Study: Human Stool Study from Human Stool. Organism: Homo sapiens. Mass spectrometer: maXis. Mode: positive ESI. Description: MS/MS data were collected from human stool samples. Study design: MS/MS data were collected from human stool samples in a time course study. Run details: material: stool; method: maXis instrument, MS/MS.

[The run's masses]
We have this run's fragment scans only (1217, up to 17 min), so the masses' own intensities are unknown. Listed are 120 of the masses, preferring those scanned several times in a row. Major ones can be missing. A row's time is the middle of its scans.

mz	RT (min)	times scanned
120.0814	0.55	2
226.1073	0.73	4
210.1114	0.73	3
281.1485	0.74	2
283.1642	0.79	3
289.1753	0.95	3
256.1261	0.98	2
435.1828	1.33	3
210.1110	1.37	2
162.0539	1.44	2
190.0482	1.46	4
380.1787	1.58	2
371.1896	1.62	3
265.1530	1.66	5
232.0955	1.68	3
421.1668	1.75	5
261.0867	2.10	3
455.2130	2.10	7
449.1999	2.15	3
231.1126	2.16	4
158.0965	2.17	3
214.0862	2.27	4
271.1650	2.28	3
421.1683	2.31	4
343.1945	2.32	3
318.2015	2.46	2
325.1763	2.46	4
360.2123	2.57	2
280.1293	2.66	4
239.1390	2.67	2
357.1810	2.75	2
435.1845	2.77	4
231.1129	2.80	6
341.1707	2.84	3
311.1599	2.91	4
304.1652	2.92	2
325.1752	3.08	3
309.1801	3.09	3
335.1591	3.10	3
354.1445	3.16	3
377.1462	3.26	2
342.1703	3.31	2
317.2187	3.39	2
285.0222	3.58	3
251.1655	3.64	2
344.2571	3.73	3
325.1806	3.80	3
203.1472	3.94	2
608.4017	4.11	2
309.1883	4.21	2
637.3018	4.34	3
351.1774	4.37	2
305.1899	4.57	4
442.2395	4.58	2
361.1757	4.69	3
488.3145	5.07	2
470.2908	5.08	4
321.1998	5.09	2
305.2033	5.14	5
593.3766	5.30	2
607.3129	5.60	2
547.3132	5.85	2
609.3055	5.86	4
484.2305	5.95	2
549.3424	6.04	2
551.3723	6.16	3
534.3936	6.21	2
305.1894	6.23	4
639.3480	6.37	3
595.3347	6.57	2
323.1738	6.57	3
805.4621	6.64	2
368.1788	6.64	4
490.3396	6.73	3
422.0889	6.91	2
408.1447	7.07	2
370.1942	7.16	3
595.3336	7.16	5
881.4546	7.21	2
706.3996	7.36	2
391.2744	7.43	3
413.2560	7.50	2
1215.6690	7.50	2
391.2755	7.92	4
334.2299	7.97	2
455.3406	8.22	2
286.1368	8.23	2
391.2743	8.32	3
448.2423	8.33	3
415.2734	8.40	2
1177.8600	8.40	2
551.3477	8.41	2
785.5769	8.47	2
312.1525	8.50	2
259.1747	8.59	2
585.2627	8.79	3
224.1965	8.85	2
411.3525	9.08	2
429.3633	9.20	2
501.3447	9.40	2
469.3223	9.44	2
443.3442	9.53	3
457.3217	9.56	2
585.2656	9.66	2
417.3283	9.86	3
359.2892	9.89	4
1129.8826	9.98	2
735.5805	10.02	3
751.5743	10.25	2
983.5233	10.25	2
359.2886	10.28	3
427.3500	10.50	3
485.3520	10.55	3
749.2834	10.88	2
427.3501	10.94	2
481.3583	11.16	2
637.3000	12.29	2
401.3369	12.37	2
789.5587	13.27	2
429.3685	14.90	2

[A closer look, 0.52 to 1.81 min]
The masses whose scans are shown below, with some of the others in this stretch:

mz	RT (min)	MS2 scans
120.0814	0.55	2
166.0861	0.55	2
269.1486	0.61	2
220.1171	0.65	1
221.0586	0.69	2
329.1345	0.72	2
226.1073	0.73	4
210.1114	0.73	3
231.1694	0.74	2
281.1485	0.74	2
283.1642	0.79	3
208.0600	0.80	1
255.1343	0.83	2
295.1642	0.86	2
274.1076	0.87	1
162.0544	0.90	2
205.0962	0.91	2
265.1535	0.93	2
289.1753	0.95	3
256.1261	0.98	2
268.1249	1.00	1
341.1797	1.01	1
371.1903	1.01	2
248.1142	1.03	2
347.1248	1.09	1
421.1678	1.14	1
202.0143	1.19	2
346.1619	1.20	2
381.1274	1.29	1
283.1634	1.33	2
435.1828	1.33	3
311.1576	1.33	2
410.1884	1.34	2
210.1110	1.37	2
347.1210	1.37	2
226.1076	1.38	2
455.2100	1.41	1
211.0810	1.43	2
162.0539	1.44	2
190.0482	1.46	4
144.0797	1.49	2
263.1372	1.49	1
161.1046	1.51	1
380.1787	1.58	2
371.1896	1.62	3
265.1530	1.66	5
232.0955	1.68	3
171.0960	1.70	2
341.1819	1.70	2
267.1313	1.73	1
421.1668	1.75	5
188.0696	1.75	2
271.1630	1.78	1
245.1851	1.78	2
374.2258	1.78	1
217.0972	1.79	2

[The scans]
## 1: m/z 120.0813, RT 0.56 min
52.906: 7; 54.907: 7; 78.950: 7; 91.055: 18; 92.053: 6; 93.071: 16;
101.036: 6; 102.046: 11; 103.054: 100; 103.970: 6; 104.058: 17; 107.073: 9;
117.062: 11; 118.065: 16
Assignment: The ion is C8H10N+. Possibly formed in the source. (p = 1.00).
Fragment ions:
- 103.054 C8H7+ (NH3 lost)
- 93.071 C7H9+ (HCN lost)
- 91.055 C7H7+ (CH3N lost)

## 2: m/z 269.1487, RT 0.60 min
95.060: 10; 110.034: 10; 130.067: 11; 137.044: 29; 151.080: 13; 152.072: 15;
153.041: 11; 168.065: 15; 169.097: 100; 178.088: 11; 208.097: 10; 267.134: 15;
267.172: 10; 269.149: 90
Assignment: Ion formula probably C13H21N2O4+. Another ion of the same compound would help confirm this. (p = 0.69).
Fragment ions:
- 269.149 precursor
- 208.097 C11H14NO3+ (C2H7NO lost)
- 178.088 C10H12NO2+ (C3H9NO2 lost)
- 169.097 C8H13N2O2+
- 168.065 C8H10NO3+
- 152.072 C8H10NO2+
- 130.067 C9H8N+
- 95.060 C5H7N2+

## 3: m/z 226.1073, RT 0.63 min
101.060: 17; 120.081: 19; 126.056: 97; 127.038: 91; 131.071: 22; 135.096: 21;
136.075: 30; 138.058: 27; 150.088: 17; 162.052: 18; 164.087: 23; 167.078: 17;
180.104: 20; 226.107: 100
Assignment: Ion formula probably C11H16NO4+. (p = 0.81).
Fragment ions:
- 226.107 precursor
- 180.104 C10H14NO2+ (CH2O2 lost)
- 136.075 C8H10NO+ (C3H6O3 lost)
- 131.071 C6H11O3+ (C5H5NO lost)
- 127.038 C6H7O3+ (C5H9NO lost)
- 126.056 C6H8NO2+
- 120.081 C8H10N+
- 101.060 C5H9O2+

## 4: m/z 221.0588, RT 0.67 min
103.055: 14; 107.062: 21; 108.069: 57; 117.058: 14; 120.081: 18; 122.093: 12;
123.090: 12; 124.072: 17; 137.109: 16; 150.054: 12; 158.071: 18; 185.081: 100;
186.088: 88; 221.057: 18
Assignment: Ion C10H10ClN4+, likely [M+H]+ of C10H9ClN4; structure open. (p = 0.81).
Chance of each structure for C10H9ClN4 [M+H]+:
- Cc1cc2cc3n(c2nn1)N=C(Cl)CC3 (14%)
- other (86%)
Fragment ions:
- 221.057 precursor
- 185.081 C10H9N4+ (HCl lost)
- 158.071 C9H8N3+ (CH2ClN lost)
- 120.081 C8H10N+
- 107.062 C6H7N2+
- 103.055 C8H7+

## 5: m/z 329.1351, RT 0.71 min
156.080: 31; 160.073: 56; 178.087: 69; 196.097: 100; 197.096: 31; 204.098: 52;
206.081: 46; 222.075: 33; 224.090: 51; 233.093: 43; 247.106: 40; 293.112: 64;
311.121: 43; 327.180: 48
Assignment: Ion C14H21N2O7+, likely [M+H]+ of C14H20N2O7; structure open. (p = 0.84).
Fragment ions:
- 311.121 C14H19N2O6+ (H2O lost)
- 293.112 C14H17N2O5+ (2 H2O lost)
- 247.106 C13H15N2O3+
- 233.093 C12H13N2O3+
- 222.075 C11H12NO4+
- 206.081 C11H12NO3+
- 196.097 C10H14NO3+
- 178.087 C10H12NO2+
- 156.080 C11H10N+

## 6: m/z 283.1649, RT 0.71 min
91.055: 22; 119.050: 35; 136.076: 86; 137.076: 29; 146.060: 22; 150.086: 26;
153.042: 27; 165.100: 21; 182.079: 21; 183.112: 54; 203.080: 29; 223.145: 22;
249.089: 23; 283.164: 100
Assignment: Ion formula probably C14H23N2O4+. Another ion of the same compound would help confirm this. (p = 0.59).
Fragment ions:
- 283.164 precursor
- 223.145 C12H19N2O2+ (C2H4O2 lost)
- 203.080 C11H11N2O2+
- 183.112 C9H15N2O2+
- 182.079 C9H12NO3+
- 146.060 C9H8NO+
- 136.076 C8H10NO+
- 119.050 C8H7O+
- 91.055 C7H7+

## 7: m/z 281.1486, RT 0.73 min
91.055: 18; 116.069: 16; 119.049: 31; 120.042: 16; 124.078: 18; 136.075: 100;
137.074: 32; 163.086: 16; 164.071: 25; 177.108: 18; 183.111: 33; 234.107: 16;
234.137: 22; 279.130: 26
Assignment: Ion C14H21N2O4+, likely [M+H]+ of C14H20N2O4; structure open. (p = 0.78).
Fragment ions:
- 183.111 C9H15N2O2+ (C5H6O2 lost)
- 164.071 C9H10NO2+
- 163.086 C9H11N2O+
- 136.075 C8H10NO+
- 119.049 C8H7O+
- 91.055 C7H7+

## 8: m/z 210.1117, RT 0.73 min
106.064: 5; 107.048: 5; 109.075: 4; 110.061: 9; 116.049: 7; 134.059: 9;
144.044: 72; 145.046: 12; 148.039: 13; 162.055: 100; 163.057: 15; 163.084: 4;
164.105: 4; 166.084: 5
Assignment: Ion C11H16NO3+, likely [M+H]+ of C11H15NO3; structure open. (p = 0.71).
Fragment ions:
- 162.055 C9H8NO2+
- 148.039 C8H6NO2+
- 144.044 C9H6NO+
- 134.059 C8H8NO+ (C3H8O2 lost)
- 116.049 C8H6N+
- 110.061 C6H8NO+
- 107.048 C7H7O+
- 106.064 C7H8N+

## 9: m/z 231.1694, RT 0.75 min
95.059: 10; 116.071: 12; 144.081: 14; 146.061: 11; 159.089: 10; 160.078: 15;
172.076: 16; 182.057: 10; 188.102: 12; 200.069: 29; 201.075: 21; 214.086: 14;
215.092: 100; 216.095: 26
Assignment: Ion formula probably C11H23N2O3+. A better scan would help confirm this. Much of the strong signal is not assigned to this ion.

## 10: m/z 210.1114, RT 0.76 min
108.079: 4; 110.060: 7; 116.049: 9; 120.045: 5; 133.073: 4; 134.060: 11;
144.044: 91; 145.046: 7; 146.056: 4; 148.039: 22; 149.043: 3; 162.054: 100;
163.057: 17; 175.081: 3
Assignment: Ion C11H16NO3+, likely [M+H]+ of C11H15NO3; structure open. (p = 0.71).
Fragment ions:
- 162.054 C9H8NO2+
- 148.039 C8H6NO2+
- 144.044 C9H6NO+
- 134.060 C8H8NO+ (C3H8O2 lost)
- 120.045 C7H6NO+ (C4H10O2 lost)
- 116.049 C8H6N+
- 110.060 C6H8NO+

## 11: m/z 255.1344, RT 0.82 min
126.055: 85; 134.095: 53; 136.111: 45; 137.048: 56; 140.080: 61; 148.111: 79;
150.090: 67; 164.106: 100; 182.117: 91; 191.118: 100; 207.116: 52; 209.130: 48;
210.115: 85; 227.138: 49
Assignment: Ion formula probably C12H19N2O4+. (p = 0.63).
Fragment ions:
- 227.138 C11H19N2O3+ (CO lost)
- 210.115 C11H16NO3+ (CH3NO lost)
- 209.130 C11H17N2O2+ (CH2O2 lost)
- 191.118 C11H15N2O+ (CH2O2 + H2O lost)
- 182.117 C10H16NO2+ (C2H3NO2 lost)
- 164.106 C10H14NO+ (C2H5NO3 lost)
- 150.090 C9H12NO+
- 148.111 C10H14N+
- 136.111 C9H14N+
- 134.095 C9H12N+
- 126.055 C6H8NO2+

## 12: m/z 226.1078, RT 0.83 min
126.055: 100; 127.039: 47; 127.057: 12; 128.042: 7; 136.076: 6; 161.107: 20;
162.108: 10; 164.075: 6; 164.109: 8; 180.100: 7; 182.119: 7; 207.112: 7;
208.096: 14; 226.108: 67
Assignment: Ion C11H16NO4+, likely [M+H]+ of C11H15NO4; structure open. (p = 0.82).
Fragment ions:
- 226.108 precursor
- 208.096 C11H14NO3+ (H2O lost)
- 182.119 C10H16NO2+ (CO2 lost)
- 164.109 C10H14NO+ (CH2O3 lost)
- 136.076 C8H10NO+ (C3H6O3 lost)
- 127.039 C6H7O3+ (C5H9NO lost)
- 126.055 C6H8NO2+

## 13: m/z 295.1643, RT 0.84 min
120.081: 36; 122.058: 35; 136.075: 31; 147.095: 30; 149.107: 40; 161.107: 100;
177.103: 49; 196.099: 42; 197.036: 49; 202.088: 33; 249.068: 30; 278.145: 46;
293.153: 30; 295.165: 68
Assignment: Precursor loses C6H10O4 to 149.107. Formula: undetermined. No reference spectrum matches.

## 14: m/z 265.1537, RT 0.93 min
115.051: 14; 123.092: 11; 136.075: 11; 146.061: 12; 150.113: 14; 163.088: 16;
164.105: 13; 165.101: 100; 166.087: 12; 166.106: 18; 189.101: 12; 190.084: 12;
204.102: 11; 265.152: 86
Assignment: Ion C14H21N2O3+, likely [M+H]+ of C14H20N2O3; structure open. A better scan would help confirm this. (p = 0.71).
Fragment ions:
- 265.152 precursor
- 204.102 C12H14NO2+ (C2H7NO lost)
- 189.101 C11H13N2O+ (C3H8O2 lost)
- 166.087 C9H12NO2+ (C5H9NO lost)
- 165.101 C9H13N2O+
- 163.088 C9H11N2O+
- 150.113 C6H16NO3+
- 146.061 C9H8NO+
- 136.075 C8H10NO+
- 123.092 C7H11N2+
- 115.051 C4H7N2O2+

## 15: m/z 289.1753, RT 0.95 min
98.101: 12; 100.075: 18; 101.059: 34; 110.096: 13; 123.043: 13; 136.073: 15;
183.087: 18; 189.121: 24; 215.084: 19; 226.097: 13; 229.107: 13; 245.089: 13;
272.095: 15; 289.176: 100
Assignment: Formula: undetermined. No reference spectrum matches.

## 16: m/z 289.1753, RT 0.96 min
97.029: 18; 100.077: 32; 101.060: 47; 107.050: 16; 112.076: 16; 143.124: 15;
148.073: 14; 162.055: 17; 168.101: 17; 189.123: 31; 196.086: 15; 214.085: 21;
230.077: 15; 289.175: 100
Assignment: Tentative formulas, best first: C13H25N2O5+, score 0.13. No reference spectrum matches.

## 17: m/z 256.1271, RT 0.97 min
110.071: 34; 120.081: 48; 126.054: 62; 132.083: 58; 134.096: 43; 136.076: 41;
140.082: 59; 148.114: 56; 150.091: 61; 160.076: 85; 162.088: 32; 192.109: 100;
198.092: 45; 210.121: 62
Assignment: Precursor loses CH2O2 to 210.121, C6H10O4 to 110.071. Formula: undetermined. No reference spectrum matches.

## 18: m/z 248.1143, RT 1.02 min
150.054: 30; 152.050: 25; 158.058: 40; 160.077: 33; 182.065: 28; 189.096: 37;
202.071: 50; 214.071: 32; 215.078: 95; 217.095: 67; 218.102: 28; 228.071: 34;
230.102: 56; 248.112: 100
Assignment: Precursor loses H2O to 230.102, C2H6O to 202.071. Tentative formulas, best first: C11H22NOS2+, score 0.11. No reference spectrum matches.

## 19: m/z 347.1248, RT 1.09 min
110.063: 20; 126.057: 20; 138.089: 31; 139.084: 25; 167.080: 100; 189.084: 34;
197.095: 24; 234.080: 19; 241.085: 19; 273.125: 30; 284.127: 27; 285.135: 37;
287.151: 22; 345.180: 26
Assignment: Precursor loses C2H2O3 to 273.125. Small ions: 126.057 C6H8NO2+. Formula: undetermined. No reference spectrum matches.

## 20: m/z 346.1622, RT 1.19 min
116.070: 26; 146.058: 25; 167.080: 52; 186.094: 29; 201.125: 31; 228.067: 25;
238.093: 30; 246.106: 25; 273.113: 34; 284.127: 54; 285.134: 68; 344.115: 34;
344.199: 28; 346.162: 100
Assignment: Ion formula probably C19H24NO5+. A better scan would help confirm this.

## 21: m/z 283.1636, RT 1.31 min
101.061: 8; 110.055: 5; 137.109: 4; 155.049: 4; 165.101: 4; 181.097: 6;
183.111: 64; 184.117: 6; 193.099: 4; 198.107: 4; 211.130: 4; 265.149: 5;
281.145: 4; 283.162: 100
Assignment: Ion formula probably C14H23N2O4+. Another ion of the same compound would help confirm this. (p = 0.52).
Fragment ions:
- 283.162 precursor
- 193.099 C10H13N2O2+ (C4H10O2 lost)
- 183.111 C9H15N2O2+
- 181.097 C9H13N2O2+
- 165.101 C9H13N2O+
- 155.049 C11H7O+
- 137.109 C8H13N2+
- 101.061 C5H9O2+

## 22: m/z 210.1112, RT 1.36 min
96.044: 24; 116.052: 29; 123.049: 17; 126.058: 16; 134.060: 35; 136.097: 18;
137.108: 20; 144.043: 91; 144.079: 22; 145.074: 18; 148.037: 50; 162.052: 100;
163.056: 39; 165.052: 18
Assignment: Ion formula probably C11H16NO3+. A better scan would help confirm this. Much of the strong signal is not assigned to this ion.

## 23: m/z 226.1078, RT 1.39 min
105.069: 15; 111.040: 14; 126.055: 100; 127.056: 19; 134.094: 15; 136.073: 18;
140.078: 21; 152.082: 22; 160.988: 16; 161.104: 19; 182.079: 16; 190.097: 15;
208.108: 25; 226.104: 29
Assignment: Tentative formulas, best first: C11H16NO4+, score 0.23. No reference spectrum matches.

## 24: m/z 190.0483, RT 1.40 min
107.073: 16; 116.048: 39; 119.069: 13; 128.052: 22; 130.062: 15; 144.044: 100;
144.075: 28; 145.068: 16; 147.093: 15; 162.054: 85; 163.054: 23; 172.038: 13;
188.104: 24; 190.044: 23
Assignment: Ion formula probably C10H8NO3+.

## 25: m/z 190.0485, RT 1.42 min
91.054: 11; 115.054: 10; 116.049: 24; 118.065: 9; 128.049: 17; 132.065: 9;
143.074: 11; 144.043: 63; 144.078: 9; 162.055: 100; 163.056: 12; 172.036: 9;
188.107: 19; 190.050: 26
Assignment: Ion C10H8NO3+, likely [M+H]+ of C10H7NO3; structure open. (p = 0.86).
Chance of each structure for C10H7NO3 [M+H]+:
- Kynurenic acid, O=C(O)c1cc(=O)c2ccccc2[nH]1 (11%)
- 8-hydroxy-2-quinolinecarboxylic acid, O=C(O)c1ccc2cccc(O)c2n1 (3%)
- other (86%)
Fragment ions:
- 190.050 precursor
- 162.055 C9H8NO2+ (CO lost)
- 144.043 C9H6NO+ (CH2O2 lost)
- 128.049 C9H6N+ (CH2O3 lost)
- 118.065 C8H8N+ (C2O3 lost)
- 116.049 C8H6N+ (C2H2O3 lost)
- 115.054 C9H7+ (CHNO3 lost)
- 91.054 C7H7+ (C3HNO3 lost)

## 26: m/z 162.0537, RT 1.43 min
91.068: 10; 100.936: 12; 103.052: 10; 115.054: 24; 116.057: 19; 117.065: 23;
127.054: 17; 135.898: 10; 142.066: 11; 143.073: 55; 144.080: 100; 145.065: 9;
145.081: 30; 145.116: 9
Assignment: Ion formula probably C9H8NO2+. A better scan would help confirm this. Much of the strong signal is not assigned to this ion.

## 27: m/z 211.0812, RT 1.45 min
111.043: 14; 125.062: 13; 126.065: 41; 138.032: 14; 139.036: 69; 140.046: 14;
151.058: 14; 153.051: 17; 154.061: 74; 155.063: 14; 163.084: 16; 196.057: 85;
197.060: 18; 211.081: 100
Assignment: Ion formula probably C8H11N4O3+. (p = 0.89).
Fragment ions:
- 211.081 precursor
- 154.061 C6H8N3O2+ (C2H3NO lost)
- 140.046 C5H6N3O2+ (C3H5NO lost)
- 126.065 C5H8N3O+ (C3H3NO2 lost)

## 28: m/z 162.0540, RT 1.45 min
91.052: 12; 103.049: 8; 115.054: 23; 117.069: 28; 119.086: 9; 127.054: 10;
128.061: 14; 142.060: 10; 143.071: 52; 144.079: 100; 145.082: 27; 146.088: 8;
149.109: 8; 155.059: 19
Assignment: Ion formula probably C9H8NO2+. A better scan would help confirm this. Much of the strong signal is not assigned to this ion.

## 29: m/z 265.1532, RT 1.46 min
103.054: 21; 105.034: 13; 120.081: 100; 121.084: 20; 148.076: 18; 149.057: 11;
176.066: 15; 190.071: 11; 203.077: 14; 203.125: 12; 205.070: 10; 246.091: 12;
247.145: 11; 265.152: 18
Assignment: Ion C14H21N2O3+, likely [M+H]+ of C14H20N2O3; structure open. (p = 0.78). Likely class: Carboxylic acids and derivatives.
Fragment ions:
- 265.152 precursor
- 247.145 C14H19N2O2+ (H2O lost)
- 148.076 C9H10NO+
- 120.081 C8H10N+
- 105.034 C7H5O+
- 103.054 C8H7+

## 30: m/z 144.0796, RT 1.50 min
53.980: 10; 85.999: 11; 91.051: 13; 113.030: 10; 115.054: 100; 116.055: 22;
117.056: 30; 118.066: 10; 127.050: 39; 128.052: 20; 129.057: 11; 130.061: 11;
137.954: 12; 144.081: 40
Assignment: Ion formula probably C10H10N+.

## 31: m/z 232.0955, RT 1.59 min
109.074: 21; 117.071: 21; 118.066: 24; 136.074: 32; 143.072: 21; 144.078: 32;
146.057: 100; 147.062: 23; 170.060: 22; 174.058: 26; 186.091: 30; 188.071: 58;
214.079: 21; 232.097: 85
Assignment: Ion formula probably C13H14NO3+. A better scan would help confirm this. Much of the strong signal is not assigned to this ion.

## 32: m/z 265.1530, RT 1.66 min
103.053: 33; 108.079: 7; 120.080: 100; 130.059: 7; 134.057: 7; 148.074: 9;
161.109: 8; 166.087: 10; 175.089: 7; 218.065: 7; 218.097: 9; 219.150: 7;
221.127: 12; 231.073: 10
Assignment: Ion C14H21N2O3+, likely [M+H]+ of C14H20N2O3; structure open. (p = 0.80). Likely class: Carboxylic acids and derivatives.
Fragment ions:
- 221.127 C12H17N2O2+ (C2H4O lost)
- 219.150 C13H19N2O+ (CH2O2 lost)
- 166.087 C9H12NO2+ (C5H9NO lost)
- 148.074 C9H10NO+
- 120.080 C8H10N+
- 108.079 C7H10N+
- 103.053 C8H7+

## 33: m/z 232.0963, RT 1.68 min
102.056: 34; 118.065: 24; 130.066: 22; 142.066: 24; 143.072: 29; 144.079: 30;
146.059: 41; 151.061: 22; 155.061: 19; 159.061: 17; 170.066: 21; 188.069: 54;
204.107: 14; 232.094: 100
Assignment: Ion formula probably C13H14NO3+.

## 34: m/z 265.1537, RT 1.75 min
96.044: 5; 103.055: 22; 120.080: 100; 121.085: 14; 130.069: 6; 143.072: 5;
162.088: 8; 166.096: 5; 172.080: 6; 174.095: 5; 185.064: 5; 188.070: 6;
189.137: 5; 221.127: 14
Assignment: Ion C14H21N2O3+, likely [M+H]+ of C14H20N2O3; structure open. (p = 0.85). Likely class: Carboxylic acids and derivatives.
Fragment ions:
- 221.127 C12H17N2O2+ (C2H4O lost)
- 189.137 C12H17N2+ (C2H4O3 lost)
- 188.070 C11H10NO2+
- 143.072 C7H11O3+
- 120.080 C8H10N+
- 103.055 C8H7+
- 96.044 C5H6NO+

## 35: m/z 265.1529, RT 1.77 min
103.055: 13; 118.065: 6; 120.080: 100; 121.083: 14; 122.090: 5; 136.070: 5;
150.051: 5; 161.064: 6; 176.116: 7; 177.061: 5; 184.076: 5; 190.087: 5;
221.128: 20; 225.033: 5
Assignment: Ion C14H21N2O3+, likely [M+H]+ of C14H20N2O3; structure open. (p = 0.80).
Fragment ions:
- 221.128 C12H17N2O2+ (C2H4O lost)
- 190.087 C11H12NO2+ (C3H9NO lost)
- 184.076 C12H10NO+
- 120.080 C8H10N+
- 118.065 C8H8N+
- 103.055 C8H7+

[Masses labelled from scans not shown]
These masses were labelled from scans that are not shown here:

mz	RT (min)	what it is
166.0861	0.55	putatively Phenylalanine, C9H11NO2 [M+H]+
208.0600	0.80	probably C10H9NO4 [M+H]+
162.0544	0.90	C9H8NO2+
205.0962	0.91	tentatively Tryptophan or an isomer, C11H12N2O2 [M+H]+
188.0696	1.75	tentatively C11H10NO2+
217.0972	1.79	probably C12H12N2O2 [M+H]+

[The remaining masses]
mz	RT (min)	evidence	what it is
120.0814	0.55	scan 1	C8H10N+
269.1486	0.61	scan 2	tentatively C13H21N2O4+
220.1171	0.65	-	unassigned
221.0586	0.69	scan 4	probably C10H9ClN4 [M+H]+
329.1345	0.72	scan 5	probably C14H20N2O7 [M+H]+
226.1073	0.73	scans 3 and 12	probably C11H15NO4 [M+H]+
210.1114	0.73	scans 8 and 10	probably C11H15NO3 [M+H]+
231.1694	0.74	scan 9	tentatively C11H23N2O3+ (the spectrum may be mixed)
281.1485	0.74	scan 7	probably C14H20N2O4 [M+H]+
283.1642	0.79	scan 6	tentatively C14H23N2O4+
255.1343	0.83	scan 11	tentatively C12H19N2O4+
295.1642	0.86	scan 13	unassigned
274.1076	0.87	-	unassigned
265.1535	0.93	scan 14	probably C14H20N2O3 [M+H]+
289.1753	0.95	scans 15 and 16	unassigned
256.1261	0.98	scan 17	unassigned
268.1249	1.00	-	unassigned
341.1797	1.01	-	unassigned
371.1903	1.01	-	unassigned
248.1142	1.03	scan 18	unassigned
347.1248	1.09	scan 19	unassigned
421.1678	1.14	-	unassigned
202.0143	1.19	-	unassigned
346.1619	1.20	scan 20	tentatively C19H24NO5+
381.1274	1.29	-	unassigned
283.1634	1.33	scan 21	tentatively C14H23N2O4+
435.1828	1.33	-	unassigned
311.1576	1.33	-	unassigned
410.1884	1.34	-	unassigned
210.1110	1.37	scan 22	tentatively C11H16NO3+ (the spectrum may be mixed)
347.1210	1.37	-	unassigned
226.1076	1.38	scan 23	unassigned
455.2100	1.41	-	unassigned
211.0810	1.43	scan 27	tentatively C8H11N4O3+
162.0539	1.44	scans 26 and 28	tentatively C9H8NO2+ (the spectrum may be mixed)
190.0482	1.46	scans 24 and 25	probably C10H7NO3 [M+H]+
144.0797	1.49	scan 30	tentatively C10H10N+
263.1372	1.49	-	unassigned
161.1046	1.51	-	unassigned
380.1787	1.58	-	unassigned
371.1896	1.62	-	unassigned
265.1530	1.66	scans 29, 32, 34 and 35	probably C14H20N2O3 [M+H]+
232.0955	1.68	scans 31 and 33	tentatively C13H14NO3+ (the spectrum may be mixed)
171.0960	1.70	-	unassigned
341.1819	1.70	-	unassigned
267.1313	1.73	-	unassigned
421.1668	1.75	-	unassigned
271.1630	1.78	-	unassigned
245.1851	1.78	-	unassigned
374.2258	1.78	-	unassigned